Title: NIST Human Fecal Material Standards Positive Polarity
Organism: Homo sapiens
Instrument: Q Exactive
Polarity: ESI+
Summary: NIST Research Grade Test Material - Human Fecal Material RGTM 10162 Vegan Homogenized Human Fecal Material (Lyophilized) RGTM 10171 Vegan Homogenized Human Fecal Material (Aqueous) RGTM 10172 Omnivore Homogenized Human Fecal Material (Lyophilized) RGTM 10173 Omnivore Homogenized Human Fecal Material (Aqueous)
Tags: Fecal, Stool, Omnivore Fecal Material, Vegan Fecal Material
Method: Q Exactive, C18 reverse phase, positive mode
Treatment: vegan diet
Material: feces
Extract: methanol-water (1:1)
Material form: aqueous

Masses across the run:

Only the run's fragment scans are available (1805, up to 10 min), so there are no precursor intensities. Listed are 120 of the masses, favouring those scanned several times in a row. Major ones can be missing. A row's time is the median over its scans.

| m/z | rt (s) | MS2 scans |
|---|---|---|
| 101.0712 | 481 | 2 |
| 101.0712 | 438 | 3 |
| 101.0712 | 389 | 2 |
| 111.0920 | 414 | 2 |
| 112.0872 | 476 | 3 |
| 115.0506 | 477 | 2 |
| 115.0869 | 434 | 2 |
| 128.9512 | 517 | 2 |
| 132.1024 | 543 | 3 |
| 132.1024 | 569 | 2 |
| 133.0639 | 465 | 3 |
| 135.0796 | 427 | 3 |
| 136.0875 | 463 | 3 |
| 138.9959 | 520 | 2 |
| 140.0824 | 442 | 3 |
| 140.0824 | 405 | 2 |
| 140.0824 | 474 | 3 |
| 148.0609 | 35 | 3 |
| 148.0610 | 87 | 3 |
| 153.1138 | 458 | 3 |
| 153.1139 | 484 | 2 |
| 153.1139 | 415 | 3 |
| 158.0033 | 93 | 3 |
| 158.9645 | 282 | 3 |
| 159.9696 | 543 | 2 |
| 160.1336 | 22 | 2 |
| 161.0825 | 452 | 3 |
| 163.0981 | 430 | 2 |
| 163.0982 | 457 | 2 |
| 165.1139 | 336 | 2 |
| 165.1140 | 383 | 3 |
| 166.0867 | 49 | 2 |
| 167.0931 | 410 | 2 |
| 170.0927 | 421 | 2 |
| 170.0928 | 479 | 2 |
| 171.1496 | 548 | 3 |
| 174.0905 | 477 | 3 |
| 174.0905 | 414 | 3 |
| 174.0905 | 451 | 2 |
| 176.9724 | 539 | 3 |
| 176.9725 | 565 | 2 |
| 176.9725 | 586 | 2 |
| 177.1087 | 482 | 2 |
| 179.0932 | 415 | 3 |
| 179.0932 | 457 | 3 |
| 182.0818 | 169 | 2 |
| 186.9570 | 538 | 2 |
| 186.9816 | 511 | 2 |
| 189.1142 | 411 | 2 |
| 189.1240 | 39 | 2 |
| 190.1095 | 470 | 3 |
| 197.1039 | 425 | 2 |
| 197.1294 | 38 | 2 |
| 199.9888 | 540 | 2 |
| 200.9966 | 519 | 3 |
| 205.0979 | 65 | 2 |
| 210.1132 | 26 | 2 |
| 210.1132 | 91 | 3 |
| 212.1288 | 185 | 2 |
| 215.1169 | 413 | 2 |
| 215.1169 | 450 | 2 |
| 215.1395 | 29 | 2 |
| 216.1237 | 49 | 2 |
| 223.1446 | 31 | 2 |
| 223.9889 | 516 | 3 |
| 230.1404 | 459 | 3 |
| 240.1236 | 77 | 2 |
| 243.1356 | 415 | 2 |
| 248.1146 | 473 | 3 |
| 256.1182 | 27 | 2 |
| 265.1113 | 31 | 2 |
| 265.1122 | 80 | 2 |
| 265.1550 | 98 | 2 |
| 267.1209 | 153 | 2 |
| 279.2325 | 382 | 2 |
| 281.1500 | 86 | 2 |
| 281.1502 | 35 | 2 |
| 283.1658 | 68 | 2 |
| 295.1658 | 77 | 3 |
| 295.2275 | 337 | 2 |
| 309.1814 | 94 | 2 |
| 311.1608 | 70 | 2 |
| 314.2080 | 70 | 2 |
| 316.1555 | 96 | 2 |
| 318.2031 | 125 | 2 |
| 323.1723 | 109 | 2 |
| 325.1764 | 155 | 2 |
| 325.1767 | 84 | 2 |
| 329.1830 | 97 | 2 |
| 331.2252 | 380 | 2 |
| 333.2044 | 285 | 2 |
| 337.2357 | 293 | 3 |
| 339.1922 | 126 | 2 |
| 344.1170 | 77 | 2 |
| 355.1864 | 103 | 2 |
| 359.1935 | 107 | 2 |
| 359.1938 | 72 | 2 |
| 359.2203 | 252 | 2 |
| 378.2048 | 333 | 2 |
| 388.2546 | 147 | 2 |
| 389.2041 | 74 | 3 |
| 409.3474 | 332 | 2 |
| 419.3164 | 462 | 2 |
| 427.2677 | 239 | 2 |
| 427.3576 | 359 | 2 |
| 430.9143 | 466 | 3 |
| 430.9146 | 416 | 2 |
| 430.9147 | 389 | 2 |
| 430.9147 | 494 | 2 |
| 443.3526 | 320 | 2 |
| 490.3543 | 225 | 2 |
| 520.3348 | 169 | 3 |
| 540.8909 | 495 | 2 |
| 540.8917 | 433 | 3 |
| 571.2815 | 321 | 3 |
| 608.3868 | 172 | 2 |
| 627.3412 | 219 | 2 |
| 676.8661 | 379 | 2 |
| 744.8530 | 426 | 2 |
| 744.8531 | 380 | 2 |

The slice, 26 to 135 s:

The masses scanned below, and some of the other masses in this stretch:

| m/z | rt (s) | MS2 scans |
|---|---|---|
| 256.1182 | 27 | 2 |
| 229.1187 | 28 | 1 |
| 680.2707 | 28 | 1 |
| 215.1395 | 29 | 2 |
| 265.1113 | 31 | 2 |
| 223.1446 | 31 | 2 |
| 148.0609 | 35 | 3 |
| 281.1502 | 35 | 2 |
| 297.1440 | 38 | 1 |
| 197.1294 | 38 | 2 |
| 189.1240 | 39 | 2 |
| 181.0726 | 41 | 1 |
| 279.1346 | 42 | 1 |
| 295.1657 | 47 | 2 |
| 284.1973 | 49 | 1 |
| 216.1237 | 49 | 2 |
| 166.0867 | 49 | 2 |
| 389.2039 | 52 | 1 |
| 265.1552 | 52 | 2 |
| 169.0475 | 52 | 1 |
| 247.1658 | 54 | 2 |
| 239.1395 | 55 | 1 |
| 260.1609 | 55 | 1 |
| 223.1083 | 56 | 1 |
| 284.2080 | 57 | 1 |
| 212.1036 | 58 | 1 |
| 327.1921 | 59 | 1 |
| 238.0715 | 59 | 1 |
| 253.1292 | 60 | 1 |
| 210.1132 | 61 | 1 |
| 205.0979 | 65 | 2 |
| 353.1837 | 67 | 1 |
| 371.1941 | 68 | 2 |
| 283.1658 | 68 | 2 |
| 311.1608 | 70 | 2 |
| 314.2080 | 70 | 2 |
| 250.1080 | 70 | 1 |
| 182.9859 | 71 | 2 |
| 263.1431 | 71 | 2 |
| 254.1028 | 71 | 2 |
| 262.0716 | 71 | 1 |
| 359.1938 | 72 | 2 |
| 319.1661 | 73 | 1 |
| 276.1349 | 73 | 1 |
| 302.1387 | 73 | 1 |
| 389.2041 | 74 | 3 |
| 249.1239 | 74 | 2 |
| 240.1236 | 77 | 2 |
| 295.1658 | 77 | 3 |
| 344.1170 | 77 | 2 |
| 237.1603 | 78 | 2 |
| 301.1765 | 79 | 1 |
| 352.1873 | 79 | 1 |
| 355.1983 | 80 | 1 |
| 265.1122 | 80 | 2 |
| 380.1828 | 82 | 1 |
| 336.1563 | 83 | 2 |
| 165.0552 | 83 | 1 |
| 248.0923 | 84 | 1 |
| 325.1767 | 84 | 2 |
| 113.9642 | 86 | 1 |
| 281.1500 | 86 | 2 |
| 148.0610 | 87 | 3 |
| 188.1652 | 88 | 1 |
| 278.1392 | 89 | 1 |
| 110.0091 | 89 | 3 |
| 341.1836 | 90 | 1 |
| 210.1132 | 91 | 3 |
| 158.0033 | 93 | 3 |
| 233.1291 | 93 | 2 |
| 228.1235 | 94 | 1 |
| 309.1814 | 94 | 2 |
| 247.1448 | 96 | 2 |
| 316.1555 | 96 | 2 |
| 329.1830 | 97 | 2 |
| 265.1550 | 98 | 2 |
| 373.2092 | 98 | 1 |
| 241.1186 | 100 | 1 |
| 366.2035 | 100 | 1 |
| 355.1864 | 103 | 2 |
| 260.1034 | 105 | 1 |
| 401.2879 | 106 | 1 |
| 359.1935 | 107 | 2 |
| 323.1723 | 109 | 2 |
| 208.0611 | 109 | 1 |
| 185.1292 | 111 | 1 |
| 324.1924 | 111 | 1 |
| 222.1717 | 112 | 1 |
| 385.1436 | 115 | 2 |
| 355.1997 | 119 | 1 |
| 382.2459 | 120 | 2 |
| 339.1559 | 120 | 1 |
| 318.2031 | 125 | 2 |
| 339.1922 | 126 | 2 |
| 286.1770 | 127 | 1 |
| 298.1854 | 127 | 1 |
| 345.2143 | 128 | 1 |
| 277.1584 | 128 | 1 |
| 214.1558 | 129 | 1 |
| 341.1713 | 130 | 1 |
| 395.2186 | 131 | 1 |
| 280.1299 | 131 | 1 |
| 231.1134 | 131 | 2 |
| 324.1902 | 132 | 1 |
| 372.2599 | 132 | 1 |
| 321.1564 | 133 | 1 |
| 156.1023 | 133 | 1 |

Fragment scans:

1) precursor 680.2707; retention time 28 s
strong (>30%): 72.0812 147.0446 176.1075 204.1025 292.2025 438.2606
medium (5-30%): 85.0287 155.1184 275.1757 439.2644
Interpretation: Formula candidates: C33H42N7O5S2+ 0.12. Low-mass fragments fit 155.1184 C8H15N2O+, 85.0287 C4H5O2+, 72.0812 C4H10N+.

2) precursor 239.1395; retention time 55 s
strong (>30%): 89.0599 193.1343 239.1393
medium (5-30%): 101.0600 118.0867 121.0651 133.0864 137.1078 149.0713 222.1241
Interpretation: Ion formula C12H19N2O3+; adduct and structure open. (p = 1.00).
Assigned peaks:
  239.1393: precursor
  193.1343: C11H17N2O+ (loss of CH2O2)
  149.0713: C8H9N2O+ (loss of C4H10O2)
  137.1078: C8H13N2+
  121.0651: C8H9O+
  118.0867: C5H12NO2+
  101.0600: C5H9O2+

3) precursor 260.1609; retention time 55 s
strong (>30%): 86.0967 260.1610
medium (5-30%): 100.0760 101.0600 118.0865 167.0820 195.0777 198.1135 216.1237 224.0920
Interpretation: Tentative composition C11H22N3O4+. (p = 0.79). Class: Carboxylic acids and derivatives.
Assigned peaks:
  260.1610: precursor
  216.1237: C10H18NO4+ (loss of CH4N2)
  198.1135: C10H16NO3+ (loss of CH6N2O)
  167.0820: C8H11N2O2+
  118.0865: C5H12NO2+
  101.0600: C5H9O2+
  100.0760: C5H10NO+
  86.0967: C5H12N+

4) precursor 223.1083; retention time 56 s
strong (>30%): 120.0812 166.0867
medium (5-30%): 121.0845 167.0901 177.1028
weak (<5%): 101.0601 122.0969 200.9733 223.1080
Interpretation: [M+H]+ of Glycyl-L-phenylalanine (C11H14N2O3); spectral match. NCC(=O)NC(Cc1ccccc1)C(=O)O Isomers are not excluded. Compound class: Organic acids and derivatives / Carboxylic acids and derivatives.
Assigned peaks:
  223.1080: precursor
  177.1028: C10H13N2O+ (loss of CH2O2)
  166.0867: C9H12NO2+ (*NC(Cc1ccccc1)C(=O)O)
  120.0812: C8H10N+ phenylalanine immonium

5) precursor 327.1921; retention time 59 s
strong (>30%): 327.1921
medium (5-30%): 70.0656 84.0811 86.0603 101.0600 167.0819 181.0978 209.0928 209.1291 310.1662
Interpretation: Ion C16H27N2O5+, likely [M+H]+ of C16H26N2O5; structure open. (p = 0.79).
Ranked candidates for C16H26N2O5 [M+H]+:
  CC(C)(C)OC(=O)N1CCCC(C(=O)N2CCCC2C(=O)O)C1: 43%
  something else: 57%
Assigned peaks:
  327.1921: precursor
  310.1662: C16H24NO5+ (loss of NH3)
  209.1291: C11H17N2O2+
  209.0928: C10H13N2O3+
  181.0978: C9H13N2O2+
  167.0819: C8H11N2O2+
  101.0600: C5H9O2+
  86.0603: C4H8NO+
  84.0811: C5H10N+
  70.0656: C4H8N+

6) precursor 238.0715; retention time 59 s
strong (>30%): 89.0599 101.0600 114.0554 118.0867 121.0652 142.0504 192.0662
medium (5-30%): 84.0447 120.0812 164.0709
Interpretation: Ion formula C11H12NO5+; adduct and structure open. (p = 0.99). Class: Carboxylic acids and derivatives.
Assigned peaks:
  192.0662: C10H10NO3+ (loss of CH2O2)
  164.0709: C9H10NO2+ (loss of C2H2O3)
  142.0504: C6H8NO3+ (loss of C5H4O2)
  121.0652: C8H9O+
  120.0812: C8H10N+
  114.0554: C5H8NO2+
  101.0600: C5H9O2+
  84.0447: C4H6NO+

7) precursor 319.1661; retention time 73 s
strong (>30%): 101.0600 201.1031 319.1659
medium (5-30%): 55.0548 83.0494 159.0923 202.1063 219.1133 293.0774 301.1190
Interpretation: Tentative composition C17H23N2O4+. This spectrum alone may not be enough to confirm it. (p = 0.70).
Assigned peaks:
  319.1659: precursor
  219.1133: C12H15N2O2+
  201.1031: C12H13N2O+
  159.0923: C10H11N2+
  101.0600: C5H9O2+
  83.0494: C5H7O+
  55.0548: C4H7+

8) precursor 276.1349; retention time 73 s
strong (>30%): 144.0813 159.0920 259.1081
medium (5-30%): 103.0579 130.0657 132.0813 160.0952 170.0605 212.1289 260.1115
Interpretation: Likely tryptophylalanine, CC(NC(=O)C(N)Cc1c[nH]c2ccccc12)C(=O)O or a close isomer (C14H17N3O3, [M+H]+). (p = 0.74). Class: Carboxylic acids and derivatives.
Assigned peaks:
  259.1081: C14H15N2O3+ (loss of NH3)
  170.0605: C11H8NO+
  159.0920: C10H11N2+
  144.0813: C10H10N+
  132.0813: C9H10N+
  130.0657: C9H8N+

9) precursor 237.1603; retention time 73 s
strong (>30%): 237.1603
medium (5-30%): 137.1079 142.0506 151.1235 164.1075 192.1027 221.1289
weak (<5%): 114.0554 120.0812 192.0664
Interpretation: Tentative composition C13H21N2O2+. (p = 0.74).
Assigned peaks:
  237.1603: precursor
  221.1289: C12H17N2O2+ (loss of CH4)
  192.1027: C11H14NO2+ (loss of C2H7N)
  164.1075: C10H14NO+ (loss of C3H7NO)
  151.1235: C9H15N2+ (loss of C4H6O2)
  137.1079: C8H13N2+
  120.0812: C8H10N+
  114.0554: C5H8NO2+

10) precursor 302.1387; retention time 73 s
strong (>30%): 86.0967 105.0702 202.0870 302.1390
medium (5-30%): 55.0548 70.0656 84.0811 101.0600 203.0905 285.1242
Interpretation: Formula candidates: C17H20NO4+ 0.22. Low-mass fragments fit 105.0702 C8H9+, 101.0600 C5H9O2+, 86.0967 C5H12N+, 84.0811 C5H10N+, 70.0656 C4H8N+, 55.0548 C4H7+. Commonly read as 86.0967 (leucine or isoleucine immonium), 84.0811 (lysine or pipecolate immonium), 70.0656 (proline immonium), though other structures fit.

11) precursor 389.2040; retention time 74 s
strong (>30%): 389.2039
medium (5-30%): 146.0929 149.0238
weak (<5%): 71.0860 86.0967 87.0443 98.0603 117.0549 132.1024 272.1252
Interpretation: Ion C16H29N4O7+, likely [M+H]+ of C16H28N4O7; structure open. This scan alone may not settle the call. (p = 0.90).
Assigned peaks:
  389.2039: precursor
  272.1252: C11H18N3O5+
  149.0238: C8H5O3+
  146.0929: C5H12N3O2+
  132.1024: C6H14NO2+
  117.0549: C5H9O3+
  98.0603: C5H8NO+
  87.0443: C4H7O2+
  86.0967: C5H12N+
  71.0860: C5H11+

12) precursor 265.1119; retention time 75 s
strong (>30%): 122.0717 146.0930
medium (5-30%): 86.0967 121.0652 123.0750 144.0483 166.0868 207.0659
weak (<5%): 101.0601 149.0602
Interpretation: Tentative composition C12H17N4OS+. (p = 0.90). Class: Diazines.
Assigned peaks:
  144.0483: C6H10NOS+
  122.0717: C6H8N3+
  121.0652: C8H9O+
  86.0967: C5H12N+

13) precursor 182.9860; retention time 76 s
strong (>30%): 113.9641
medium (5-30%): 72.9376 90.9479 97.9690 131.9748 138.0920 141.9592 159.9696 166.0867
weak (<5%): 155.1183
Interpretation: Reads as inorganic or metal-containing ion. (p = 0.80)

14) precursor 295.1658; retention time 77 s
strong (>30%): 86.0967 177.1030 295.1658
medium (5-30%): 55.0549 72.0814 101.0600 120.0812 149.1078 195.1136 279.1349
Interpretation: Ion C15H23N2O4+, likely [M+H]+ of C15H22N2O4; structure open. (p = 0.90). Class: Carboxylic acids and derivatives. This scan alone may not settle the call.
Ranked candidates for C15H22N2O4 [M+H]+:
  H-Leu-Tyr-OH, CC(C)CC(N)C(=O)NC(Cc1ccc(O)cc1)C(=O)O: 15%
  Ile-Tyr, CCC(C)C(N)C(=O)NC(Cc1ccc(O)cc1)C(=O)O: 9%
  something else: 76%
Assigned peaks:
  295.1658: precursor
  279.1349: C14H19N2O4+ (loss of CH4)
  195.1136: C10H15N2O2+
  177.1030: C10H13N2O+
  149.1078: C9H13N2+
  120.0812: C8H10N+
  101.0600: C5H9O2+
  86.0967: C5H12N+
  72.0814: C4H10N+
  55.0549: C4H7+

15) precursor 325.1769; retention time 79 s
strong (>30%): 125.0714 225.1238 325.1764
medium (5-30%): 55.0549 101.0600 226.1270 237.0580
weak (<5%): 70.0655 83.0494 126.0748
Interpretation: Formula candidates: C16H25N2O5+ 0.24. Low-mass fragments fit 125.0714 C6H9N2O+, 101.0600 C5H9O2+, 55.0549 C4H7+.

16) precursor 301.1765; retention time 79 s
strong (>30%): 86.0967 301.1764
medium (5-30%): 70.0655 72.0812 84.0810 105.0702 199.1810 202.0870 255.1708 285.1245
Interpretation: Ion C14H25N2O5+, likely [M+H]+ of C14H24N2O5; structure open. (p = 0.70). Class: Carboxylic acids and derivatives.
Assigned peaks:
  301.1764: precursor
  255.1708: C13H23N2O3+ (loss of CH2O2)
  202.0870: C12H12NO2+
  199.1810: C11H23N2O+
  105.0702: C8H9+
  86.0967: C5H12N+
  84.0810: C5H10N+
  72.0812: C4H10N+
  70.0655: C4H8N+

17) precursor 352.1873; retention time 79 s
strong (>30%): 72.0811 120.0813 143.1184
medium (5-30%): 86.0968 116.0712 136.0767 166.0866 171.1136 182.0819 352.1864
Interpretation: Tentatively Ala-Val-Tyr, CC(N)C(=O)NC(C(=O)NC(Cc1ccc(O)cc1)C(=O)O)C(C)C or a related isomer (C17H25N3O5, [M+H]+). (p = 0.51). Class: Polypeptides.
Assigned peaks:
  352.1864: precursor
  182.0819: C9H12NO3+
  171.1136: C8H15N2O2+
  166.0866: C9H12NO2+
  143.1184: C7H15N2O+
  136.0767: C8H10NO+
  120.0813: C8H10N+
  116.0712: C5H10NO2+
  86.0968: C5H12N+
  72.0811: C4H10N+

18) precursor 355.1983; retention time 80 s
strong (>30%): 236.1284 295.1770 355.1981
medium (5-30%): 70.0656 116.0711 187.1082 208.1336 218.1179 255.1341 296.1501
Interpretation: Tentative composition C16H27N4O5+. This ion alone may not settle the call. (p = 0.81).
Assigned peaks:
  355.1981: precursor
  296.1501: C15H22NO5+ (loss of CH5N3)
  295.1770: C14H23N4O3+ (loss of C2H4O2)
  255.1341: C12H19N2O4+
  236.1284: C13H18NO3+
  218.1179: C13H16NO2+
  208.1336: C12H18NO2+
  187.1082: C8H15N2O3+
  116.0711: C5H10NO2+
  70.0656: C4H8N+

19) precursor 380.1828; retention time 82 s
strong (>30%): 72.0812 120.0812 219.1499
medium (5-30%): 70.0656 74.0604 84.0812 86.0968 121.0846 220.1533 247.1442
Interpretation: Tentatively Val-Phe-Asp, CC(C)C(N)C(=O)NC(Cc1ccccc1)C(=O)NC(CC(=O)O)C(=O)O or a related isomer (C18H25N3O6, [M+H]+). (p = 0.60). Class: Polypeptides.
Assigned peaks:
  247.1442: C14H19N2O2+
  219.1499: C13H19N2O+
  120.0812: C8H10N+
  86.0968: C5H12N+
  84.0812: C5H10N+
  74.0604: C3H8NO+
  72.0812: C4H10N+
  70.0656: C4H8N+

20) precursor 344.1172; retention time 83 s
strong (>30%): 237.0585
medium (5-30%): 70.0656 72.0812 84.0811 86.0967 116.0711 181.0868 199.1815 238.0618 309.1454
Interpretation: Low-mass fragments fit 116.0711 C5H10NO2+, 86.0967 C5H12N+, 84.0811 C5H10N+, 72.0812 C4H10N+, 70.0656 C4H8N+. Commonly read as 86.0967 (leucine or isoleucine immonium), though other structures fit.

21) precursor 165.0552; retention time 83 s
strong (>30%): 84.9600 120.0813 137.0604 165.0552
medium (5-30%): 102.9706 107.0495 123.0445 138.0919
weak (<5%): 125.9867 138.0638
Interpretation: Neutral losses: CO to 137.0604, C2H2O to 123.0445. Low-mass fragments fit 137.0604 C8H9O2+, 123.0445 C7H7O2+, 107.0495 C7H7O+.

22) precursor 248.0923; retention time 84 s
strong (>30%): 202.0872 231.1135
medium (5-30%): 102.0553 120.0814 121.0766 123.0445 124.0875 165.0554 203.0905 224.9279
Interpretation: Ion C13H14NO4+, likely [M+H]+ of C13H13NO4; structure open. (p = 0.73).
Ranked candidates for C13H13NO4 [M+H]+:
  2-(but-2-ynoylamino)-3-(4-hydroxyphenyl)propanoic acid, CC#CC(=O)NC(Cc1ccc(O)cc1)C(=O)O: 33%
  something else: 67%
Assigned peaks:
  202.0872: C12H12NO2+ (loss of CH2O2)
  165.0554: C9H9O3+ (loss of C4H5NO)
  123.0445: C7H7O2+
  120.0814: C8H10N+
  102.0553: C4H8NO2+

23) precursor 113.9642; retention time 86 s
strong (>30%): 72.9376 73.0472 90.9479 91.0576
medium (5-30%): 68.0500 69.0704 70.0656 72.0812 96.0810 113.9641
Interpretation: Likely iron adduct ion: FeC2H4NO+. (p = 0.97)

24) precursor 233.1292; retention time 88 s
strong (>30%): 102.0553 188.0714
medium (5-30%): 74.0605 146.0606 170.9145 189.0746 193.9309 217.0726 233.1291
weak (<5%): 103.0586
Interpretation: [M+H]+ of C13H16N2O2, probably 2-(dimethylamino)-3-(1H-indol-3-yl)propanoic acid, CN(C)C(Cc1c[nH]c2ccccc12)C(=O)O. (p = 0.71). Class: Indoles and derivatives.
Ranked candidates for C13H16N2O2 [M+H]+:
  2-(dimethylamino)-3-(1H-indol-3-yl)propanoic acid, CN(C)C(Cc1c[nH]c2ccccc12)C(=O)O: 71%
  something else: 29%
Assigned peaks:
  233.1291: precursor
  188.0714: C11H10NO2+ (loss of C2H7N)
  146.0606: C9H8NO+ (loss of C4H9NO)
  102.0553: C4H8NO2+ (*C(C(=O)O)N(C)C)
  74.0605: C3H8NO+

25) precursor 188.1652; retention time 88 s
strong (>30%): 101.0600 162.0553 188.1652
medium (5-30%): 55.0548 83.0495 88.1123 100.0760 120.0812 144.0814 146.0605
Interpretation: Ion C10H22NO2+, likely [M+H]+ of C10H21NO2; structure open.

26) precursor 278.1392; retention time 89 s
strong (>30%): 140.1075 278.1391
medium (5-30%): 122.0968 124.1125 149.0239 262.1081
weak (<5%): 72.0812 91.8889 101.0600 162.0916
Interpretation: Ion C15H20NO4+, likely [M+H]+ of C15H19NO4; structure open. (p = 0.87). Class: Benzene and substituted derivatives.
Assigned peaks:
  278.1391: precursor
  262.1081: C14H16NO4+ (loss of CH4)
  162.0916: C10H12NO+
  149.0239: C8H5O3+
  140.1075: C8H14NO+
  124.1125: C8H14N+
  122.0968: C8H12N+
  101.0600: C5H9O2+
  72.0812: C4H10N+

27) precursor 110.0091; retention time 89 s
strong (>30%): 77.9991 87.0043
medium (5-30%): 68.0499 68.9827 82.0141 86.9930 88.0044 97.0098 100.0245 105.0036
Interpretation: Likely magnesium adduct ion: MgC3H4NO2+. (p = 0.83)

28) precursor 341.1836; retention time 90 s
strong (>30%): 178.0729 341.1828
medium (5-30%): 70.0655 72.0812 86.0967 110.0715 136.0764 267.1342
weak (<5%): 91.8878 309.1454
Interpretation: Low-mass fragments fit 136.0764 C8H10NO+, 110.0715 C5H8N3+, 86.0967 C5H12N+, 72.0812 C4H10N+, 70.0655 C4H8N+. Commonly read as 86.0967 (leucine or isoleucine immonium), 70.0655 (proline immonium), though other structures fit.

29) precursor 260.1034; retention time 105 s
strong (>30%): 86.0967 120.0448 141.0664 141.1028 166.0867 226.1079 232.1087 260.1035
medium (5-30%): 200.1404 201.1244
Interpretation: Ion formula C13H14N3O3+; adduct and structure open. This ion alone may not settle the call. (p = 0.96).
Assigned peaks:
  260.1035: precursor
  232.1087: C12H14N3O2+ (loss of CO)
  166.0867: C9H12NO2+ (loss of C4H2N2O)
  141.0664: C6H9N2O2+
  120.0448: C7H6NO+

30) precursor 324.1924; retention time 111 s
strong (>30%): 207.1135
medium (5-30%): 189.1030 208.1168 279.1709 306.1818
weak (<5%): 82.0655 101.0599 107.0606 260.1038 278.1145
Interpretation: Tentative composition C16H26N3O4+. (p = 0.79).
Assigned peaks:
  306.1818: C16H24N3O3+ (loss of H2O)
  279.1709: C15H23N2O3+ (loss of CH3NO)
  207.1135: C11H15N2O2+
  189.1030: C11H13N2O+

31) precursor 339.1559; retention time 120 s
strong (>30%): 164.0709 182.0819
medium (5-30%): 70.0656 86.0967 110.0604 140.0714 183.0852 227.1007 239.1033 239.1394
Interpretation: Best formula C16H22N2O6 as [M+H]+; not identified further.
Assigned peaks:
  239.1394: C12H19N2O3+
  239.1033: C11H15N2O4+
  182.0819: C9H12NO3+
  164.0709: C9H10NO2+
  140.0714: C7H10NO2+
  110.0604: C6H8NO+
  86.0967: C5H12N+
  70.0656: C4H8N+

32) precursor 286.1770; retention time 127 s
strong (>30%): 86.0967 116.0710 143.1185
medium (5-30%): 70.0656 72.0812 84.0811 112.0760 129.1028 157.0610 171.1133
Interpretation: Ion C13H24N3O4+, likely [M+H]+ of C13H23N3O4; structure open. (p = 0.95). Class: Carboxylic acids and derivatives.
Ranked candidates for C13H23N3O4 [M+H]+:
  Ala-Val-Pro, CC(N)C(=O)NC(C(=O)N1CCCC1C(=O)O)C(C)C: 51%
  Val-Ala-Pro, CC(NC(=O)C(N)C(C)C)C(=O)N1CCCC1C(=O)O: 4%
  CC(C)CC(N)C(=O)NCC(=O)N1CCCC1C(=O)O: 4%
  something else: 41%
Assigned peaks:
  171.1133: C8H15N2O2+
  157.0610: C6H9N2O3+
  143.1185: C7H15N2O+
  129.1028: C6H13N2O+
  116.0710: C5H10NO2+
  112.0760: C6H10NO+
  86.0967: C5H12N+
  84.0811: C5H10N+
  72.0812: C4H10N+
  70.0656: C4H8N+

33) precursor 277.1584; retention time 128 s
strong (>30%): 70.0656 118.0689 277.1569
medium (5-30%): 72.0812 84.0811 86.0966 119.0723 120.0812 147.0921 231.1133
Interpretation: Ion formula C12H25N2O3S+; adduct and structure open. (p = 1.00). Class: Carboxylic acids and derivatives.
Assigned peaks:
  277.1569: precursor
  147.0921: C9H11N2+
  120.0812: C8H10N+
  118.0689: C5H12NS+
  86.0966: C5H12N+
  84.0811: C5H10N+
  72.0812: C4H10N+
  70.0656: C4H8N+

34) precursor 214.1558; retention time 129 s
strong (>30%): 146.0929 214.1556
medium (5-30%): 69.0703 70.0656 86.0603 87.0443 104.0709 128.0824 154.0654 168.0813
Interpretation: Ion C10H20N3O2+, likely [M+H]+ of C10H19N3O2; structure open. (p = 0.94).
Ranked candidates for C10H19N3O2 [M+H]+:
  CC(C)=CCNC(N)=NCCCC(=O)O: 21%
  N-(3-carboxypropyl)-N-(3-methyl-2-butenyl) guanidine, CC(C)=CCN(CCCC(=O)O)C(=N)N: 10%
  CC(C)=CCOC(=O)CCCN=C(N)N (in silico): 6%
  something else: 63%
Assigned peaks:
  214.1556: precursor
  146.0929: C5H12N3O2+ (loss of C5H8)
  128.0824: C5H10N3O+ (loss of C5H10O)
  104.0709: C4H10NO2+
  87.0443: C4H7O2+
  86.0603: C4H8NO+
  70.0656: C4H8N+
  69.0703: C5H9+

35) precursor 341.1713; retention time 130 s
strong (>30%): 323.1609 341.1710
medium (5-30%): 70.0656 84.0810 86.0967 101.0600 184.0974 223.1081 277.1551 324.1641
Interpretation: Ion C16H25N2O6+, likely [M+H]+ of C16H24N2O6; structure open. (p = 0.72).
Ranked candidates for C16H24N2O6 [M+H]+:
  Miridesap, O=C(O)C1CCCN1C(=O)CCCCC(=O)N1CCCC1C(=O)O: 14%
  CC(C)C1C(=O)N2CCCC2C2(O)OC(C(=O)O)(C(C)C)C(=O)N12: 3%
  something else: 83%
Assigned peaks:
  341.1710: precursor
  323.1609: C16H23N2O5+ (loss of H2O)
  277.1551: C15H21N2O3+ (loss of CH2O2 + H2O)
  223.1081: C11H15N2O3+
  184.0974: C9H14NO3+
  101.0600: C5H9O2+
  86.0967: C5H12N+
  84.0810: C5H10N+
  70.0656: C4H8N+

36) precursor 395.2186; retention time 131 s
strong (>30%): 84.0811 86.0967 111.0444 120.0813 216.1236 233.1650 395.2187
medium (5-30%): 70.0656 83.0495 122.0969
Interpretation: Ion C20H31N2O6+, likely [M+H]+ of C20H30N2O6; structure open. (p = 0.93).
Assigned peaks:
  395.2187: precursor
  233.1650: C14H21N2O+
  216.1236: C10H18NO4+
  122.0969: C8H12N+
  120.0813: C8H10N+
  111.0444: C6H7O2+
  86.0967: C5H12N+
  84.0811: C5H10N+
  83.0495: C5H7O+
  70.0656: C4H8N+

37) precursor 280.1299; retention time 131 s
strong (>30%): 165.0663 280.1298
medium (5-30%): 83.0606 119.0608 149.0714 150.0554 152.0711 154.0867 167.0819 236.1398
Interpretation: Best formula C13H17N3O4 as [M+H]+; not identified further.
Assigned peaks:
  280.1298: precursor
  236.1398: C12H18N3O2+ (loss of CO2)
  167.0819: C8H11N2O2+
  165.0663: C8H9N2O2+
  154.0867: C8H12NO2+
  152.0711: C8H10NO2+
  150.0554: C8H8NO2+
  149.0714: C8H9N2O+
  119.0608: C7H7N2+
  83.0606: C4H7N2+

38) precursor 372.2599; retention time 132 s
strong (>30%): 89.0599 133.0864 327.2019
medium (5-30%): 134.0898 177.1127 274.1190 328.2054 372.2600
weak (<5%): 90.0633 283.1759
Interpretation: Ion C16H38NO8+, likely [M+NH4]+ of C16H34O8; structure open. (p = 0.94). Class: Organooxygen compounds.
Ranked candidates for C16H34O8 [M+NH4]+:
  CCOCCOCCOCCOCCOCCOCCOCCO: 20%
  something else: 80%
Assigned peaks:
  372.2600: precursor
  327.2019: C14H31O8+ (loss of C2H7N)
  283.1759: C12H27O7+ (loss of C4H11NO)
  177.1127: C8H17O4+
  133.0864: C6H13O3+
  89.0599: C4H9O2+

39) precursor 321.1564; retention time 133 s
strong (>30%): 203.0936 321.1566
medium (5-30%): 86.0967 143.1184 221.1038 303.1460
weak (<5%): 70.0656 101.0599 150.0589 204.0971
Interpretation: Ion C15H21N4O4+; neutral C15H20N4O4, RDBE 8; structure open.
Assigned peaks:
  321.1566: precursor
  303.1460: C15H19N4O3+ (loss of H2O)
  221.1038: C10H13N4O2+
  203.0936: C10H11N4O+
  143.1184: C7H15N2O+
  101.0599: C5H9O2+
  86.0967: C5H12N+
  70.0656: C4H8N+

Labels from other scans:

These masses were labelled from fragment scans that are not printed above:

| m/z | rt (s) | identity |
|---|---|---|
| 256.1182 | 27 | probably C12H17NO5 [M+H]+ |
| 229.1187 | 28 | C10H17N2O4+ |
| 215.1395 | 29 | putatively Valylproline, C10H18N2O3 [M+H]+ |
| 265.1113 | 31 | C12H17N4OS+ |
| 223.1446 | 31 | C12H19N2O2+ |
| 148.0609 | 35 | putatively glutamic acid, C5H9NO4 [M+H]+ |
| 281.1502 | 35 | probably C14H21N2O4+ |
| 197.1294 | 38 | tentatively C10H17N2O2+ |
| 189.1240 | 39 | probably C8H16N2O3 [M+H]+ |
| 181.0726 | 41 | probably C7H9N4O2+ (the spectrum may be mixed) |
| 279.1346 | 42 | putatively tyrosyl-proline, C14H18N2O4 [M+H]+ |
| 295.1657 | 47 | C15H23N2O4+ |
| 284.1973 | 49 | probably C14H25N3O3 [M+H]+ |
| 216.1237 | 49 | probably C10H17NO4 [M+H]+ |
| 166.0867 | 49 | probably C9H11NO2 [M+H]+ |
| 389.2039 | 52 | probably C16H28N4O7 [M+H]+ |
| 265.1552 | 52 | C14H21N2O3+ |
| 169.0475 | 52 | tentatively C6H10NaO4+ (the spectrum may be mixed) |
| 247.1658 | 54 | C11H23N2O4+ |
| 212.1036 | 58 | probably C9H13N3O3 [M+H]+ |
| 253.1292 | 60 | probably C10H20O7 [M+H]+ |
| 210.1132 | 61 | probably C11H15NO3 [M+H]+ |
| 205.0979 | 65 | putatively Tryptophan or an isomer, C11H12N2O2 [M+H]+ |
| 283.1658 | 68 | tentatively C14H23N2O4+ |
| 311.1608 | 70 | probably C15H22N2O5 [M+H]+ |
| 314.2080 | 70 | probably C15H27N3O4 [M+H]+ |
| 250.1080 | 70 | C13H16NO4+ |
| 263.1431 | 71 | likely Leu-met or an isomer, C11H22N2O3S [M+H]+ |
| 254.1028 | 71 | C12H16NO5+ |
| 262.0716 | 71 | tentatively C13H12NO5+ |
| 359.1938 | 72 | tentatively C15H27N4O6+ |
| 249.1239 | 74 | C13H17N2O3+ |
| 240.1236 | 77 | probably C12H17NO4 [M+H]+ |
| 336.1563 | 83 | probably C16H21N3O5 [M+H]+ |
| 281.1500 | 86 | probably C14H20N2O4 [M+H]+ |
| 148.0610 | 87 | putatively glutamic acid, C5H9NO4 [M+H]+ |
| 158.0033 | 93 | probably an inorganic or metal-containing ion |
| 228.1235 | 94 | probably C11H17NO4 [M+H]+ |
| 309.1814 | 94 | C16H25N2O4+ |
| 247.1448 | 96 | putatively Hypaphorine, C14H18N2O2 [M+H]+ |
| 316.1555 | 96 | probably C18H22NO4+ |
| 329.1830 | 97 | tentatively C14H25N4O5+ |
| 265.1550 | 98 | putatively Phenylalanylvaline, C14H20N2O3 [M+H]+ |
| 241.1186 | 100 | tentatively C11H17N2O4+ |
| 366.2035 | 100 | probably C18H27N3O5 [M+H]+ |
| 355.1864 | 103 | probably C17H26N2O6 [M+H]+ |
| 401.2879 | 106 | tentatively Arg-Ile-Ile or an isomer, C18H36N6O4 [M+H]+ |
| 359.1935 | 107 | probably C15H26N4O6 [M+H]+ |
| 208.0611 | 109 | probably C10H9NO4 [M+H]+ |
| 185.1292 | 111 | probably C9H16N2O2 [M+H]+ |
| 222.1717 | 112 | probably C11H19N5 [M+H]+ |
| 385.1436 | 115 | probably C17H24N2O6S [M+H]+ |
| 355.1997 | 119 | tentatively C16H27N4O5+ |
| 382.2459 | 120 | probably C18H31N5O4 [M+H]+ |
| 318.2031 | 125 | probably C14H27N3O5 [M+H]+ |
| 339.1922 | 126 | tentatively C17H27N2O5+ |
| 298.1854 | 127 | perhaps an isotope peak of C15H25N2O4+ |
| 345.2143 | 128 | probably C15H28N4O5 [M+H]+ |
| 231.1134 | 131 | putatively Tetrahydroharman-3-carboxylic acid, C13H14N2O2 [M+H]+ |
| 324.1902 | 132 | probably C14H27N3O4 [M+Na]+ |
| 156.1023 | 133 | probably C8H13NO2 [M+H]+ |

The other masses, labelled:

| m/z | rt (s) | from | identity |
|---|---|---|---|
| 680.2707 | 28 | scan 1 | unassigned |
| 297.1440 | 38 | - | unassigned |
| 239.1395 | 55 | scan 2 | C12H19N2O3+ |
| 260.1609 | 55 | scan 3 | tentatively C11H22N3O4+ |
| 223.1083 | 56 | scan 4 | putatively Glycyl-L-phenylalanine, C11H14N2O3 [M+H]+ |
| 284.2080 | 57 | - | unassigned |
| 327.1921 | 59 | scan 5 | probably C16H26N2O5 [M+H]+ |
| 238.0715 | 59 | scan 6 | C11H12NO5+ |
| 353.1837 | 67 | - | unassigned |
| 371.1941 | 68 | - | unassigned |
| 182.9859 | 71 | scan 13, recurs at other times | probably an inorganic or metal-containing ion (perhaps background, or a peak's tail) |
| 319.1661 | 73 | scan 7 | tentatively C17H23N2O4+ |
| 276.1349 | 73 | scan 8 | likely tryptophylalanine or an isomer, C14H17N3O3 [M+H]+ |
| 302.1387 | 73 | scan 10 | unassigned |
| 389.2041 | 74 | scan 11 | probably C16H28N4O7 [M+H]+ |
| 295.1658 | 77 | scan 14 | probably C15H22N2O4 [M+H]+ |
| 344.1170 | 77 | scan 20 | unassigned |
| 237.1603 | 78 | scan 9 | tentatively C13H21N2O2+ |
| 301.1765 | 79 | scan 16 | probably C14H24N2O5 [M+H]+ |
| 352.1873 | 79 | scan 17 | tentatively Ala-Val-Tyr or an isomer, C17H25N3O5 [M+H]+ |
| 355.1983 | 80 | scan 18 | tentatively C16H27N4O5+ |
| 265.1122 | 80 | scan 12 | tentatively C12H17N4OS+ |
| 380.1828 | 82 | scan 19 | tentatively Val-Phe-Asp or an isomer, C18H25N3O6 [M+H]+ |
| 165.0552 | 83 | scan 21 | unassigned |
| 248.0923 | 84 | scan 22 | probably C13H13NO4 [M+H]+ |
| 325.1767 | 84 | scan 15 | unassigned |
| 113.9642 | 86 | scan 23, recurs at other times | probably an iron adduct ion (perhaps background, or a peak's tail) |
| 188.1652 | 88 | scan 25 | probably C10H21NO2 [M+H]+ |
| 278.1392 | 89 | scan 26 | probably C15H19NO4 [M+H]+ |
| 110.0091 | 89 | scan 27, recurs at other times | probably a magnesium adduct ion (perhaps background, or a peak's tail) |
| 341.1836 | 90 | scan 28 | unassigned |
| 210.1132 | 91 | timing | probably [M+H-H2O]+ of the molecule that gives 228.1235 (C11H17NO4) |
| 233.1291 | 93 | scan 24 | likely 2-(dimethylamino)-3-(1H-indol-3-yl)propanoic acid, C13H16N2O2 [M+H]+ |
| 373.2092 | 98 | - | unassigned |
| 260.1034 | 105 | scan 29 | probably C13H14N3O3+ |
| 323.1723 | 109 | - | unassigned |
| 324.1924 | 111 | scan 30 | tentatively C16H26N3O4+ |
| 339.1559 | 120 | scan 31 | probably C16H22N2O6 [M+H]+ |
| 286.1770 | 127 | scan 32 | probably C13H23N3O4 [M+H]+ |
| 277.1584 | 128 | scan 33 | C12H25N2O3S+ |
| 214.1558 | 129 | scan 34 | probably C10H19N3O2 [M+H]+ |
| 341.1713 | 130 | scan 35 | probably C16H24N2O6 [M+H]+ |
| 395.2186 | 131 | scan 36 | probably C20H30N2O6 [M+H]+ |
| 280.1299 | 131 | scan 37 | probably C13H17N3O4 [M+H]+ |
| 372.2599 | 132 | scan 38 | probably C16H34O8 [M+NH4]+, in a PEG-type series, so probably a contaminant |
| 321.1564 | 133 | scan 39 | C15H21N4O4+ |

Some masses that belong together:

- At 94 s, 2 masses probably come from one molecule, C11H17NO4: 228.1235 [M+H]+ and 210.1132 [M+H-H2O]+.